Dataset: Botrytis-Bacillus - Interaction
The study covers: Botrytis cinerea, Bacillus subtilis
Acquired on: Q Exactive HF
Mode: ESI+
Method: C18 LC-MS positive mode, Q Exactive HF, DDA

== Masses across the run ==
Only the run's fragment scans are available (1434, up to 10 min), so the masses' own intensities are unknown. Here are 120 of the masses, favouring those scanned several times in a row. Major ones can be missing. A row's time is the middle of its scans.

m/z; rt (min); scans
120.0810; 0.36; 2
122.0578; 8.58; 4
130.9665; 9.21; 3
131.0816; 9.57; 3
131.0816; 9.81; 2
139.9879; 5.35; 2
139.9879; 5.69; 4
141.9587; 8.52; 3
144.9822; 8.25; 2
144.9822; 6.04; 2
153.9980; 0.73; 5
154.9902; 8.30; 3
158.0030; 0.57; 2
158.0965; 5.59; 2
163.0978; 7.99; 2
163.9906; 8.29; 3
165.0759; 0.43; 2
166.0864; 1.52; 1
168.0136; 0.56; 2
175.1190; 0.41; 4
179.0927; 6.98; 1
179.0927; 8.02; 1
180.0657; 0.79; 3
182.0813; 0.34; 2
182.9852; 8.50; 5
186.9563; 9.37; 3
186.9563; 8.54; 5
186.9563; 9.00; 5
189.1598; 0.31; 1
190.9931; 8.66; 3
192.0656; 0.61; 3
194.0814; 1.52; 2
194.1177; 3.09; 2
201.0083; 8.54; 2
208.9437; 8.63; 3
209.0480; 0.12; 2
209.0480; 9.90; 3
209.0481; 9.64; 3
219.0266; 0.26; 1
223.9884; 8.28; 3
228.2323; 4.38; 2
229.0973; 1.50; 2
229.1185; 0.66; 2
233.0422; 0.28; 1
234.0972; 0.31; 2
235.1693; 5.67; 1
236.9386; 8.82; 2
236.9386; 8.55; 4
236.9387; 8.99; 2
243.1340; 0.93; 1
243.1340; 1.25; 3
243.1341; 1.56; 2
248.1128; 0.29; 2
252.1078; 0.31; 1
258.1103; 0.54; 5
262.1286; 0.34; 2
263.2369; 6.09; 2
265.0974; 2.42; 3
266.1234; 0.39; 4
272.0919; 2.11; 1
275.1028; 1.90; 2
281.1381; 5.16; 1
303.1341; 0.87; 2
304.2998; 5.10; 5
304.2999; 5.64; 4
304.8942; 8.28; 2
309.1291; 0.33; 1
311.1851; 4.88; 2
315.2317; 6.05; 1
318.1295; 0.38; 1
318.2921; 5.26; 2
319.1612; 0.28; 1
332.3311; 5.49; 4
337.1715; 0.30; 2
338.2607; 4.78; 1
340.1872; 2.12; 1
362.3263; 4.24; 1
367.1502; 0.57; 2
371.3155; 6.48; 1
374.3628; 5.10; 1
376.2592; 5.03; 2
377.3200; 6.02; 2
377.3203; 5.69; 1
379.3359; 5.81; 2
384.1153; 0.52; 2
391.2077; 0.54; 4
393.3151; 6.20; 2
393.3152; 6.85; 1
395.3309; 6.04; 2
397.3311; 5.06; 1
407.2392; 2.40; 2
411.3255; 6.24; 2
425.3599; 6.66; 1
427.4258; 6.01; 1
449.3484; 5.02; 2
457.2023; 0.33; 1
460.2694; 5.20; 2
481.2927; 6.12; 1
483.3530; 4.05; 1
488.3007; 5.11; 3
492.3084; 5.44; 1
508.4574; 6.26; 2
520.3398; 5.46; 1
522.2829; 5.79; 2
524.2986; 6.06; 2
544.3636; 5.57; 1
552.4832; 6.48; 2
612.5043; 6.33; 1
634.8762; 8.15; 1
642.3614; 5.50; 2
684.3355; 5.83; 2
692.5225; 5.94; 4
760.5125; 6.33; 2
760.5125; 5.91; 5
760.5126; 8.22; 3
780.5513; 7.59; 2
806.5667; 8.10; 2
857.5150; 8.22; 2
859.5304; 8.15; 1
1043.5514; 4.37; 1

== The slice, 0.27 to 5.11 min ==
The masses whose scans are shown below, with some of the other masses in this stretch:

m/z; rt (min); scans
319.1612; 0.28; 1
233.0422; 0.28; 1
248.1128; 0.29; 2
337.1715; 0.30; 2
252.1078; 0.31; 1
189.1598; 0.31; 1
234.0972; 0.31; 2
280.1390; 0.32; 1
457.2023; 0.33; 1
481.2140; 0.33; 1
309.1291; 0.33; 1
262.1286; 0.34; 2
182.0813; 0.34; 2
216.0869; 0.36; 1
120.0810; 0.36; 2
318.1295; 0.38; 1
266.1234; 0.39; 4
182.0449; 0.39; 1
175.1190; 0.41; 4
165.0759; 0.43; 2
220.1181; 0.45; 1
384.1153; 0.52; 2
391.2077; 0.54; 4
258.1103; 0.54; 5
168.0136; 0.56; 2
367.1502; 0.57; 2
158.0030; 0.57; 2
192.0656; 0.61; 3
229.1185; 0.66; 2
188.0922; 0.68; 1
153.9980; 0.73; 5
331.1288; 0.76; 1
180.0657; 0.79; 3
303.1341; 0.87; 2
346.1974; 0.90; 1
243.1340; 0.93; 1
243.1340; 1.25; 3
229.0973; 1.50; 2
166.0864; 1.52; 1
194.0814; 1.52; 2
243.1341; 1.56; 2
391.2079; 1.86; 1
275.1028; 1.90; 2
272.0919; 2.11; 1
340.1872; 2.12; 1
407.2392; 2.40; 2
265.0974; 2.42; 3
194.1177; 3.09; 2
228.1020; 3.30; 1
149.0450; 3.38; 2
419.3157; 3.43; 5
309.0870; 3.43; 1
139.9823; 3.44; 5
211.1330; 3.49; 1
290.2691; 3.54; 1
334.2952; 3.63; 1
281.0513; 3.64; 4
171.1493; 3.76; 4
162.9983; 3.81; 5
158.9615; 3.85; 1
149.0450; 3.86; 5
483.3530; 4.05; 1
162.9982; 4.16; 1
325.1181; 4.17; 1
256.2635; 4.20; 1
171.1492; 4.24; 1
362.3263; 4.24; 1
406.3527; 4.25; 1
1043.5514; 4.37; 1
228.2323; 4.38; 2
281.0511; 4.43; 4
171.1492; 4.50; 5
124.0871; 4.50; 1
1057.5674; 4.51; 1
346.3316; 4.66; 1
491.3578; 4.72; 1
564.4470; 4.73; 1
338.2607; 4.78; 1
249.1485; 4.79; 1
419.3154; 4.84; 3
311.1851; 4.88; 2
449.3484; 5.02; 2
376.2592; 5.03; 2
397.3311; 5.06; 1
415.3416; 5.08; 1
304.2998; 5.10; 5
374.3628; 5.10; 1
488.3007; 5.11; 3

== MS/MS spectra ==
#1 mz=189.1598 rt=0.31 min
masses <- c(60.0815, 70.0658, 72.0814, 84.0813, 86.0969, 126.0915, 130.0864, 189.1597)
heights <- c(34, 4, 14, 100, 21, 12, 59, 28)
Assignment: Putatively Nepsilon,nepsilon,nepsilon-trimethyllysine (C9H20N2O2, [M+H]+): C[N+](C)(C)CCCCC(N)C(=O)[O-].
Fragment ions:
60.0815 C3H10N+ protonated trimethylamine
84.0813 C5H10N+
86.0969 C5H12N+
130.0864 C6H12NO2+
189.1597 C9H21N2O2+ (precursor)

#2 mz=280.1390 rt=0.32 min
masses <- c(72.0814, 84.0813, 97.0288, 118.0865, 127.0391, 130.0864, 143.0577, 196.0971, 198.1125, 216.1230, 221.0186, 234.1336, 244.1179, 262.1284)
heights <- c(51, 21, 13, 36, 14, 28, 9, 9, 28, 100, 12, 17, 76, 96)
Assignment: Likely formula C11H21NO7 ([M+H]+, ion C11H22NO7+). Confidence 0.97.
Fragment ions:
72.0814 C4H10N+
84.0813 C5H10N+
97.0288 C5H5O2+
118.0865 C5H12NO2+
127.0391 C6H7O3+
130.0864 C6H12NO2+
196.0971 C10H14NO3+
198.1125 C10H16NO3+
216.1230 C10H18NO4+
234.1336 C10H20NO5+
244.1179 C11H18NO5+
262.1284 C11H20NO6+
Chance of each structure for C11H21NO7 [M+H]+:
CC(C)C(NCC(=O)C(O)C(O)C(O)CO)C(=O)O, p=0.22
N-(1-Deoxy-1-fructosyl)valine, CC(C)C(NCC1(O)OC(CO)C(O)C1O)C(=O)O, p=0.20
N-(1-deoxy-fructopyranos-1-yl)-valine betaine, CC(C)C(NCC1(O)OCC(O)C(O)C1O)C(=O)O, p=0.19
CC(C)C(NC(C=O)C(O)C(O)C(O)CO)C(=O)O, p=0.08
something else, p=0.31

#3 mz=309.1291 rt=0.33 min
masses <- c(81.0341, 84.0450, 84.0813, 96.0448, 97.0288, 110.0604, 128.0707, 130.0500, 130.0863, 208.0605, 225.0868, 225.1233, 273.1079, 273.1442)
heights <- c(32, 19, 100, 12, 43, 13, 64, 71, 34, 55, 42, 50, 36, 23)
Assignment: Likely formula C11H20N2O8 ([M+H]+, ion C11H21N2O8+). Confidence 0.99.
Fragment ions:
81.0341 C5H5O+
84.0450 C4H6NO+
84.0813 C5H10N+
96.0448 C5H6NO+
97.0288 C5H5O2+
110.0604 C6H8NO+
128.0707 C6H10NO2+
130.0500 C5H8NO3+
130.0863 C6H12NO2+
208.0605 C10H10NO4+
225.0868 C10H13N2O4+
Chance of each structure for C11H20N2O8 [M+H]+:
NC(=O)CCC(NCC(=O)C(O)C(O)C(O)CO)C(=O)O, p=0.48
something else, p=0.52

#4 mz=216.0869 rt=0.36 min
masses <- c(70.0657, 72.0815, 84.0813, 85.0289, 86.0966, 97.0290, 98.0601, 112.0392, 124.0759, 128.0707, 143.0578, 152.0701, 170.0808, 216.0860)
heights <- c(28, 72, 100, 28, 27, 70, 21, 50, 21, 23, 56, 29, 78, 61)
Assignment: Composition C9H14NO5+; not identified further. Confidence 0.98.
Fragment ions:
70.0657 C4H8N+
72.0815 C4H10N+
84.0813 C5H10N+
85.0289 C4H5O2+
86.0966 C5H12N+
97.0290 C5H5O2+
98.0601 C5H8NO+
112.0392 C5H6NO2+
124.0759 C7H10NO+
128.0707 C6H10NO2+
152.0701 C8H10NO2+
170.0808 C8H12NO3+
216.0860 C9H14NO5+ (precursor)

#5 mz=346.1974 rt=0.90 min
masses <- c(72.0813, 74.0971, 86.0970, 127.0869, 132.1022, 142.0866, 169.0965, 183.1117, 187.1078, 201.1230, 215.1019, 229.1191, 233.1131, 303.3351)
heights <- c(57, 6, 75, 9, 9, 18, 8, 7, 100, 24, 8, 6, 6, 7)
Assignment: Likely formula C15H27N3O6 ([M+H]+, ion C15H28N3O6+). Confidence 0.97.
Fragment ions:
72.0813 C4H10N+
74.0971 C4H12N+
86.0970 C5H12N+
127.0869 C6H11N2O+
132.1022 C6H14NO2+
142.0866 C7H12NO2+
187.1078 C8H15N2O3+
229.1191 C10H17N2O4+
233.1131 C9H17N2O5+
Chance of each structure for C15H27N3O6 [M+H]+:
Val-Asp-Ile, CCC(C)C(NC(=O)C(CC(=O)O)NC(=O)C(N)C(C)C)C(=O)O, p=0.09
Val-Asp-Leu, CC(C)CC(NC(=O)C(CC(=O)O)NC(=O)C(N)C(C)C)C(=O)O, p=0.07
something else, p=0.84

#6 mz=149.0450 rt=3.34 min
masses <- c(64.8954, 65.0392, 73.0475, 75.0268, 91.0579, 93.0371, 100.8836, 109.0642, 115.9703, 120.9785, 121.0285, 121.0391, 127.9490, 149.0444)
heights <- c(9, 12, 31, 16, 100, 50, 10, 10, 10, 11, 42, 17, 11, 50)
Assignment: No formula scored well. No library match.

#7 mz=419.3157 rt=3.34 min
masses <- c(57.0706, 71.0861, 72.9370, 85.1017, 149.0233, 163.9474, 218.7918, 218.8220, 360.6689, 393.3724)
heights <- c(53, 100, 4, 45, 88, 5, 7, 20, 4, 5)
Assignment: Likely formula C26H42O4 ([M+H]+, ion C26H43O4+). Confidence 0.96.
Fragment ions:
57.0706 C4H9+
71.0861 C5H11+
85.1017 C6H13+
149.0233 C8H5O3+

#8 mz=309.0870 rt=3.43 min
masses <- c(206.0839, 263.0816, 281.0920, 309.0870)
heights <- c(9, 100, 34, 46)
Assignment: [M+H]+ of C17H12N2O4, probably Flazin, O=C(O)c1cc2c([nH]c3ccccc32)c(-c2ccc(CO)o2)n1. Confidence 0.76.
Fragment ions:
263.0816 C16H11N2O2+
281.0920 C16H13N2O3+
309.0870 C17H13N2O4+ (precursor)
Chance of each structure for C17H12N2O4 [M+H]+:
Flazin, O=C(O)c1cc2c([nH]c3ccccc32)c(-c2ccc(CO)o2)n1, p=0.76
something else, p=0.24

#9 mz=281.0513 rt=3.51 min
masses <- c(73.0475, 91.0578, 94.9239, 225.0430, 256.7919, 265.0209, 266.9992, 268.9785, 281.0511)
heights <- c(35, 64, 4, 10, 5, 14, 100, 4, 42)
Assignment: Reads as siloxane background ion. Confidence 0.95.

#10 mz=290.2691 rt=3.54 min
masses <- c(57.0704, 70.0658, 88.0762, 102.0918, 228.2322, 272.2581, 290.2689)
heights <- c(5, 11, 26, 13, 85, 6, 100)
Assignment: Tentatively 2-[decyl-[2-(2-hydroxyethoxy)ethyl]amino]ethanol, CCCCCCCCCCN(CCO)CCOCCO or a related isomer (C16H35NO3, [M+H]+). Confidence 0.69. Likely class: Organonitrogen compounds.
Fragment ions:
57.0704 C4H9+
70.0658 C4H8N+
88.0762 C4H10NO+
102.0918 C5H12NO+
228.2322 C14H30NO+
290.2689 C16H36NO3+ (precursor)

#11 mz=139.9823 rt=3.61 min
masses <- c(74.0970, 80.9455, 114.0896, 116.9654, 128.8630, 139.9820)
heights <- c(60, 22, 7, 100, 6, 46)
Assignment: Reads as inorganic or metal-containing ion. Confidence 0.65.

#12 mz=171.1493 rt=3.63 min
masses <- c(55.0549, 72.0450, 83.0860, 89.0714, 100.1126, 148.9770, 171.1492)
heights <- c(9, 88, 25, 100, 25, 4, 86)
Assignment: Likely formula C9H18N2O ([M+H]+, ion C9H19N2O+). Confidence 0.89.
Fragment ions:
55.0549 C4H7+
72.0450 C3H6NO+
83.0860 C6H11+
89.0714 C3H9N2O+
100.1126 C6H14N+
171.1492 C9H19N2O+ (precursor)
Chance of each structure for C9H18N2O [M+H]+:
3-Cyclohexyl-1,1-dimethylurea, CN(C)C(=O)NC1CCCCC1, p=0.28
something else, p=0.72

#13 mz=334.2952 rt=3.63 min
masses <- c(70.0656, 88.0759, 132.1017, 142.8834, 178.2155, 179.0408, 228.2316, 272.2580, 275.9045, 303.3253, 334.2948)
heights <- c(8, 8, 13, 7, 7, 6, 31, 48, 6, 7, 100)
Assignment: Best ion formula, uncertain: C18H40NO4+. A better scan would help confirm this.

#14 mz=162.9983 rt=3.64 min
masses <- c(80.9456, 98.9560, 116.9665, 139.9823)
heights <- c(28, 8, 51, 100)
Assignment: Reads as inorganic or metal-containing ion. Confidence 0.80.

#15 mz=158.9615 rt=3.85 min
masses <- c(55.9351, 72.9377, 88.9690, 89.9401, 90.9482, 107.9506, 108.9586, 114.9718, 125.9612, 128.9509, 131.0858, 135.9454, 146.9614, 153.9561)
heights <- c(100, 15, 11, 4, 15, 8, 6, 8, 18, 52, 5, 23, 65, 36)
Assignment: Reads as salt cluster ion. Confidence 0.80.

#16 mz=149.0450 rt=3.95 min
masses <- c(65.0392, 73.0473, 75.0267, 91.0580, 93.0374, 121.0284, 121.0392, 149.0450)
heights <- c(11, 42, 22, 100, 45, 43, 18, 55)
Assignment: No formula scored well. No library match.

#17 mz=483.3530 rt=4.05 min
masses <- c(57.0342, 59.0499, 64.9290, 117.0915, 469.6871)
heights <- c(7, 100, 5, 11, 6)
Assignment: [M+H]+ of C24H50O9, probably PPG (8), CC(O)COC(C)COC(C)COC(C)COC(C)COC(C)COC(C)COC(C)CO. Confidence 0.77.
Fragment ions:
57.0342 C3H5O+
59.0499 C3H7O+
117.0915 C6H13O2+
Chance of each structure for C24H50O9 [M+H]+:
PPG (8), CC(O)COC(C)COC(C)COC(C)COC(C)COC(C)COC(C)COC(C)CO, p=0.77
CC(O)COC(C)COC(C)COC(C)COCC(C)OCC(C)OCC(C)OCC(C)O, p=0.09
CC(O)COCC(C)OC(C)(C)OC(C)COCC(C)OC(C)(C)OC(C)COCC(C)O, p=0.03
something else, p=0.11

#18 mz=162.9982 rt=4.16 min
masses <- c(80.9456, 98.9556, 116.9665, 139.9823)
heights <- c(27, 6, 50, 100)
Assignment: Reads as inorganic or metal-containing ion. Confidence 0.80.

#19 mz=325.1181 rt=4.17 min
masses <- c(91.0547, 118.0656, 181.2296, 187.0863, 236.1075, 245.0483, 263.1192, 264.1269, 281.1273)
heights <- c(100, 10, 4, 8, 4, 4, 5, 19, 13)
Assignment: Best ion formula, uncertain: C18H17N2O4+. Confidence 0.70.
Fragment ions:
91.0547 C7H7+
118.0656 C8H8N+
187.0863 C11H11N2O+
236.1075 C16H14NO+
263.1192 C17H15N2O+
264.1269 C17H16N2O+•

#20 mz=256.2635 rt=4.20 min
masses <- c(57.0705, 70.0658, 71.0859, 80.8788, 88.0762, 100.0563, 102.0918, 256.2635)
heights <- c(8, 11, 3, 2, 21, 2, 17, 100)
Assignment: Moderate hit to 4-Dodecylmorpholine, CCCCCCCCCCCCN1CCOCC1; C16H33NO as [M+H]+. The formula is firmer than the structure. Branching and double-bond position are not determined by this spectrum.
Fragment ions:
57.0705 C4H9+
70.0658 C4H8N+
71.0859 C5H11+
88.0762 C4H10NO+
102.0918 C5H12NO+
256.2635 C16H34NO+ (precursor)

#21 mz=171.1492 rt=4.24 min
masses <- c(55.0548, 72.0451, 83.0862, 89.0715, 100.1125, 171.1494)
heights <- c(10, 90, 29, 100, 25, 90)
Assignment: Likely formula C9H18N2O ([M+H]+, ion C9H19N2O+). Confidence 0.89.
Fragment ions:
55.0548 C4H7+
72.0451 C3H6NO+
83.0862 C6H11+
89.0715 C3H9N2O+
100.1125 C6H14N+
171.1494 C9H19N2O+ (precursor)
Chance of each structure for C9H18N2O [M+H]+:
3-Cyclohexyl-1,1-dimethylurea, CN(C)C(=O)NC1CCCCC1, p=0.28
something else, p=0.72

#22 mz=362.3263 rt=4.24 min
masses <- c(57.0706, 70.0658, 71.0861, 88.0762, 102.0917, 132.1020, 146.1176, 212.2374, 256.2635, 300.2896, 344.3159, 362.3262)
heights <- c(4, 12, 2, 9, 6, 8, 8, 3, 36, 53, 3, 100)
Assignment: Tentatively CCCCCCCCCCCCN(CCOCCO)CCOCCO or a related isomer (C20H43NO4, [M+H]+). Confidence 0.56. Likely class: Organonitrogen compounds.
Fragment ions:
57.0706 C4H9+
70.0658 C4H8N+
71.0861 C5H11+
88.0762 C4H10NO+
102.0917 C5H12NO+
132.1020 C6H14NO2+
146.1176 C7H16NO2+
212.2374 C14H30N+
256.2635 C16H34NO+
300.2896 C18H38NO2+
362.3262 C20H44NO4+ (precursor)

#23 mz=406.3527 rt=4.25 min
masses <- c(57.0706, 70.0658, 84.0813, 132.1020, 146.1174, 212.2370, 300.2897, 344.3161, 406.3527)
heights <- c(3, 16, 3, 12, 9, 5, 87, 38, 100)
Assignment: Tentatively CCCCCCCCCCCCN(CCOCCO)CCOCCOCCO or a related isomer (C22H47NO5, [M+H]+). Confidence 0.70.
Fragment ions:
57.0706 C4H9+
70.0658 C4H8N+
84.0813 C5H10N+
132.1020 C6H14NO2+
146.1174 C7H16NO2+
212.2370 C14H30N+
300.2897 C18H38NO2+
344.3161 C20H42NO3+
406.3527 C22H48NO5+ (precursor)

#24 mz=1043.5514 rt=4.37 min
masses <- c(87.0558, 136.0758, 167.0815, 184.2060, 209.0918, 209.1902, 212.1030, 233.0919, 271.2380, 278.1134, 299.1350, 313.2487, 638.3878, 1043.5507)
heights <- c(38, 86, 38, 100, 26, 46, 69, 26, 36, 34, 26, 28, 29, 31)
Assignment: Tentatively Iturin A, CC(C)CCCCCCCCC1CC(=O)NC(CC(N)=O)C(=O)NC(Cc2ccc(O)cc2)C(=O)NC(CC(N)=O)C(=O)NC(CCC(N)=O)C(=O)N2CCCC2C(=O)NC(CC(N)=O)C(=O)NC(CO)C(=O)N1 or a related isomer (C48H74N12O14, [M+H]+). Confidence 0.52.
Fragment ions:
87.0558 C3H7N2O+
136.0758 C8H10NO+
167.0815 C8H11N2O2+
184.2060 C12H26N+
209.1902 C14H25O+
212.1030 C9H14N3O3+
233.0919 C12H13N2O3+
271.2380 C15H31N2O2+
278.1134 C11H14N6O3+•
313.2487 C17H33N2O3+
1043.5507 C48H75N12O14+ (precursor)

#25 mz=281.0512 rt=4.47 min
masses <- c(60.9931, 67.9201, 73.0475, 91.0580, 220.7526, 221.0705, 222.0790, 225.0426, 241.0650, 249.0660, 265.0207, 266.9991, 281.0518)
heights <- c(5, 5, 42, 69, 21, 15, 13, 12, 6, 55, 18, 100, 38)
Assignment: Reads as siloxane background ion. A better scan would help confirm this. Confidence 0.93.

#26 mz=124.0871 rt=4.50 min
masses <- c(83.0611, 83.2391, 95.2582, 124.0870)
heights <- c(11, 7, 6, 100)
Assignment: Composition C6H10N3+; not identified further. A better scan would help confirm this.

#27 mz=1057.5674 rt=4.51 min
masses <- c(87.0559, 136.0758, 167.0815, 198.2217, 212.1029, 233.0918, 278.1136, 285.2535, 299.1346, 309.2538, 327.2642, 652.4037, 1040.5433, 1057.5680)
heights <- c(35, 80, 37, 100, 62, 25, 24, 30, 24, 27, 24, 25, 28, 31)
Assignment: Likely formula C49H76N12O14 ([M+H]+, ion C49H77N12O14+). Confidence 0.98.
Fragment ions:
87.0559 C3H7N2O+
136.0758 C8H10NO+
167.0815 C8H11N2O2+
198.2217 C13H28N+
212.1029 C9H14N3O3+
233.0918 C10H11N5O2+•
278.1136 C13H16N3O4+
299.1346 C11H23O9+
309.2538 C18H33N2O2+
1040.5433 C49H74N11O14+
1057.5680 C49H77N12O14+ (precursor)
Chance of each structure for C49H76N12O14 [M+H]+:
Iturin A-4, CC(C)CCCCCCCCCC1CC(O)=NC(CC(N)=O)C(O)=NC(Cc2ccc(O)cc2)C(O)=NC(CC(N)=O)C(O)=NC(CCC(N)=O)C(=O)N2CCCC2C(O)=NC(CC(N)=O)C(O)=NC(CO)C(O)=N1, p=0.16
C-15 iturin A, CCC(C)CCCCCCCCC1CC(=O)NC(CC(N)=O)C(=O)NC(Cc2ccc(O)cc2)C(=O)NC(CC(N)=O)C(=O)NC(CCC(N)=O)C(=O)N2CCCC2C(=O)NC(CC(N)=O)C(=O)NC(CO)C(=O)N1, p=0.06
something else, p=0.78

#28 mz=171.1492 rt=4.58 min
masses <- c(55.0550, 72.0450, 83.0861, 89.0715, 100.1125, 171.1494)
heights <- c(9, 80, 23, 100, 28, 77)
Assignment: Likely formula C9H18N2O ([M+H]+, ion C9H19N2O+). Confidence 0.89.
Fragment ions:
55.0550 C4H7+
72.0450 C3H6NO+
83.0861 C6H11+
89.0715 C3H9N2O+
100.1125 C6H14N+
171.1494 C9H19N2O+ (precursor)
Chance of each structure for C9H18N2O [M+H]+:
3-Cyclohexyl-1,1-dimethylurea, CN(C)C(=O)NC1CCCCC1, p=0.28
something else, p=0.72

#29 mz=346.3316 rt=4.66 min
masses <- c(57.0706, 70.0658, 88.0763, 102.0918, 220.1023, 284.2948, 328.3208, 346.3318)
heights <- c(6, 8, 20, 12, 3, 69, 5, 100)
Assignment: Tentatively 2-[2-(2-hydroxyethoxy)ethyl-tetradecylamino]ethanol, CCCCCCCCCCCCCCN(CCO)CCOCCO or a related isomer (C20H43NO3, [M+H]+). Confidence 0.53.
Fragment ions:
57.0706 C4H9+
70.0658 C4H8N+
88.0763 C4H10NO+
102.0918 C5H12NO+
284.2948 C18H38NO+
346.3318 C20H44NO3+ (precursor)

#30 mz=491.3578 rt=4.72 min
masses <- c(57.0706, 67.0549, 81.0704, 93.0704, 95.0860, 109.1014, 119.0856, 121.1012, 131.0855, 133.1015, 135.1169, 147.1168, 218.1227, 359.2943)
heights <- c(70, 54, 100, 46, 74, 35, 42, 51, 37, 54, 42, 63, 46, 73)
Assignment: Likely formula C26H50O8 ([M+H]+, ion C26H51O8+). Another ion of the same compound would help confirm this. Confidence 0.83.
Fragment ions:
57.0706 C4H9+
67.0549 C5H7+
81.0704 C6H9+
93.0704 C7H9+
95.0860 C7H11+
109.1014 C8H13+
119.0856 C9H11+
121.1012 C9H13+
131.0855 C10H11+
133.1015 C10H13+
135.1169 C10H15+
147.1168 C11H15+

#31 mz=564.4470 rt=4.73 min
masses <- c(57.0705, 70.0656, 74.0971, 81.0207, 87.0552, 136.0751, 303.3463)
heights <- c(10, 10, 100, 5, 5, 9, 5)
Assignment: Low-mass fragments fit 87.0552 C3H7N2O+, 74.0971 C4H12N+, 70.0656 C4H8N+, 57.0705 C4H9+. No formula scored well. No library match.

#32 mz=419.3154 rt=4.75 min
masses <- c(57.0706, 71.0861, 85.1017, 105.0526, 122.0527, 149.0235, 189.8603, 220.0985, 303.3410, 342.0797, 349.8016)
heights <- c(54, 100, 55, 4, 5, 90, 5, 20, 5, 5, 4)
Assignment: Likely formula C26H42O4 ([M+H]+, ion C26H43O4+). Confidence 0.96.
Fragment ions:
57.0706 C4H9+
71.0861 C5H11+
85.1017 C6H13+
149.0235 C8H5O3+

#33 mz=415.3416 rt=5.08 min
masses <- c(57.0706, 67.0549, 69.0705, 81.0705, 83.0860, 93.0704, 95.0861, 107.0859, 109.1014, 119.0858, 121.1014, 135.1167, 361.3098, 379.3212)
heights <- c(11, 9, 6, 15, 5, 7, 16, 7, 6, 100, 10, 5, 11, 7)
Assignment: Likely formula C24H46O5 ([M+H]+, ion C24H47O5+). Confidence 0.78.
Fragment ions:
57.0706 C4H9+
67.0549 C5H7+
69.0705 C5H9+
81.0705 C6H9+
83.0860 C6H11+
93.0704 C7H9+
95.0861 C7H11+
107.0859 C8H11+
109.1014 C8H13+
119.0858 C9H11+
121.1014 C9H13+
135.1167 C10H15+
379.3212 C24H43O3+

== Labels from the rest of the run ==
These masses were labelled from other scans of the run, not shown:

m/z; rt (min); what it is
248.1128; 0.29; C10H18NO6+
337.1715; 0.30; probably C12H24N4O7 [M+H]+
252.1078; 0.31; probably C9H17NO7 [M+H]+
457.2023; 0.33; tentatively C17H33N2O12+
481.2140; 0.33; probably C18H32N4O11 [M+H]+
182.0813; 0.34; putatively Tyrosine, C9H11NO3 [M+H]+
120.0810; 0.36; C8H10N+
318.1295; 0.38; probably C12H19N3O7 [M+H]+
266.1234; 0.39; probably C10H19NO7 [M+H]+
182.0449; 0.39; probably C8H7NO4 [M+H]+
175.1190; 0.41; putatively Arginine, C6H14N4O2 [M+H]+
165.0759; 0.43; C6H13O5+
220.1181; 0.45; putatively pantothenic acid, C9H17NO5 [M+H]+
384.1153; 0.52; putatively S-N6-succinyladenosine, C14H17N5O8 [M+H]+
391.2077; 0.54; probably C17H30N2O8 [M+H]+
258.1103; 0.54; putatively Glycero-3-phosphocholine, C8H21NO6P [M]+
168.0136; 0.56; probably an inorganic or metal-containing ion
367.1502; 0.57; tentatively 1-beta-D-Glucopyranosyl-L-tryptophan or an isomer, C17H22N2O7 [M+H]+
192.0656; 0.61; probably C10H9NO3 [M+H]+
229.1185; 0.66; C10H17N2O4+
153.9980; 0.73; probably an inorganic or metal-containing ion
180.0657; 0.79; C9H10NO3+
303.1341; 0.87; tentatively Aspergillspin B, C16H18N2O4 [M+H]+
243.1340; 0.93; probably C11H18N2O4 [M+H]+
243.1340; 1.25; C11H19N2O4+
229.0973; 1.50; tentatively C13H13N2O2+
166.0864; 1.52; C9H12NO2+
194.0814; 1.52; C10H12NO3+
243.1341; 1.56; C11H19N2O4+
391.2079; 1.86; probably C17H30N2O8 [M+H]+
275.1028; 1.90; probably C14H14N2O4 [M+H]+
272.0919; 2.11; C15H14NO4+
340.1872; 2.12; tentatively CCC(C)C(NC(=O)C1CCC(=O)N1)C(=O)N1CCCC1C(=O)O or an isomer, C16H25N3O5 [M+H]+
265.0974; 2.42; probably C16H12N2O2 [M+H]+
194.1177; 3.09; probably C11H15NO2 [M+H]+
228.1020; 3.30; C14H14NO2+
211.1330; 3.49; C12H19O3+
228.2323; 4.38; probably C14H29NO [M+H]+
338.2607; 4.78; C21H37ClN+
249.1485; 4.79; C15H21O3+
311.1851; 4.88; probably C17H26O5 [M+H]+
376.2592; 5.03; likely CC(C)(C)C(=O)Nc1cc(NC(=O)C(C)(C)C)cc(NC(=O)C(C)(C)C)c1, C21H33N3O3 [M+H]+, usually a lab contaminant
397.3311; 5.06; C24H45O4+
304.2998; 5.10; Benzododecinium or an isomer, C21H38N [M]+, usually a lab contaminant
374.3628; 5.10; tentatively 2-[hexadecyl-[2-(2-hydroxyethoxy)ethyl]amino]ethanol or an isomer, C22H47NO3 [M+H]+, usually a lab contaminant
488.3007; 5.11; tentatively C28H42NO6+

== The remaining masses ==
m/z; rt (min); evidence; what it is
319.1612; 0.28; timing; probably [M+H-H2O]+ of the molecule that gives 337.1715 (C12H24N4O7)
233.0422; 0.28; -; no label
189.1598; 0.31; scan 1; putatively Nepsilon,nepsilon,nepsilon-trimethyllysine, C9H20N2O2 [M+H]+
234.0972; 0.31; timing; probably [M+H-H2O]+ of the molecule that gives 252.1078 (C9H17NO7)
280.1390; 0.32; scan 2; probably C11H21NO7 [M+H]+
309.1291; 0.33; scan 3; probably C11H20N2O8 [M+H]+
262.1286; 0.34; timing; probably [M+H-H2O]+ of the molecule that gives 280.1390 (C11H21NO7)
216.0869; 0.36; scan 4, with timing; probably [M+H-2H2O]+ of the molecule that gives 252.1078 (C9H17NO7)
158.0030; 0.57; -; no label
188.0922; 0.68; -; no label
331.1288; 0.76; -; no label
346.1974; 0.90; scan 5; probably C15H27N3O6 [M+H]+
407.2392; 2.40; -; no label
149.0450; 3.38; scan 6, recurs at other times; no label (perhaps background, or a peak's tail)
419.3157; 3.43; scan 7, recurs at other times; probably C26H42O4 [M+H]+ (perhaps background, or a peak's tail)
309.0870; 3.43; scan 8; likely Flazin, C17H12N2O4 [M+H]+
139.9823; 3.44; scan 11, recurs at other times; probably an inorganic or metal-containing ion (perhaps background, or a peak's tail)
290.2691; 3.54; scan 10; tentatively 2-[decyl-[2-(2-hydroxyethoxy)ethyl]amino]ethanol or an isomer, C16H35NO3 [M+H]+, usually a lab contaminant
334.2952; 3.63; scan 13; tentatively C18H40NO4+
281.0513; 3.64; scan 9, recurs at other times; probably a siloxane background ion (perhaps background, or a peak's tail)
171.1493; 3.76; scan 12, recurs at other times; probably C9H18N2O [M+H]+ (perhaps background, or a peak's tail)
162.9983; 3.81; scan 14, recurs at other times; probably an inorganic or metal-containing ion (perhaps background, or a peak's tail)
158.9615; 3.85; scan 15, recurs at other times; probably a salt cluster ion (perhaps background, or a peak's tail)
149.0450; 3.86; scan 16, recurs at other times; no label (perhaps background, or a peak's tail)
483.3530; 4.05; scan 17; likely PPG (8), C24H50O9 [M+H]+, usually a lab contaminant
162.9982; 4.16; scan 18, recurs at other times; probably an inorganic or metal-containing ion (perhaps background, or a peak's tail)
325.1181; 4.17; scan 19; tentatively C18H17N2O4+
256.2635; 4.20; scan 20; tentatively 4-Dodecylmorpholine or an isomer, C16H33NO [M+H]+, usually a lab contaminant
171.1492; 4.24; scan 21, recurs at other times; probably C9H18N2O [M+H]+ (perhaps background, or a peak's tail)
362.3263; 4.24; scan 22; tentatively CCCCCCCCCCCCN(CCOCCO)CCOCCO or an isomer, C20H43NO4 [M+H]+, usually a lab contaminant
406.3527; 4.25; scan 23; tentatively CCCCCCCCCCCCN(CCOCCO)CCOCCOCCO or an isomer, C22H47NO5 [M+H]+, usually a lab contaminant
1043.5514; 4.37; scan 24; tentatively Iturin A or an isomer, C48H74N12O14 [M+H]+
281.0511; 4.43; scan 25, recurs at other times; probably a siloxane background ion (perhaps background, or a peak's tail)
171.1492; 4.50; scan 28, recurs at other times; probably C9H18N2O [M+H]+ (perhaps background, or a peak's tail)
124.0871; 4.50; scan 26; probably C6H10N3+
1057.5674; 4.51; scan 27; probably C49H76N12O14 [M+H]+
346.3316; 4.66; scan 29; tentatively 2-[2-(2-hydroxyethoxy)ethyl-tetradecylamino]ethanol or an isomer, C20H43NO3 [M+H]+, usually a lab contaminant
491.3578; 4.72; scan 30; probably C26H50O8 [M+H]+
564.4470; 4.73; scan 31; no label
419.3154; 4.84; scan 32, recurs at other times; probably C26H42O4 [M+H]+ (perhaps background, or a peak's tail)
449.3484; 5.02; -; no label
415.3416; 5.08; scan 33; probably C24H46O5 [M+H]+

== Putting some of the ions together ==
- At 0.30 min, 2 masses probably come from one molecule, C12H24N4O7: 337.1715 [M+H]+ and 319.1612 [M+H-H2O]+.
- At 0.31 min, 3 masses probably come from one molecule, C9H17NO7: 252.1078 [M+H]+, 234.0972 [M+H-H2O]+ and 216.0869 [M+H-2H2O]+.
- At 0.32 min, 2 masses probably come from one molecule, C11H21NO7: 280.1390 [M+H]+ and 262.1286 [M+H-H2O]+.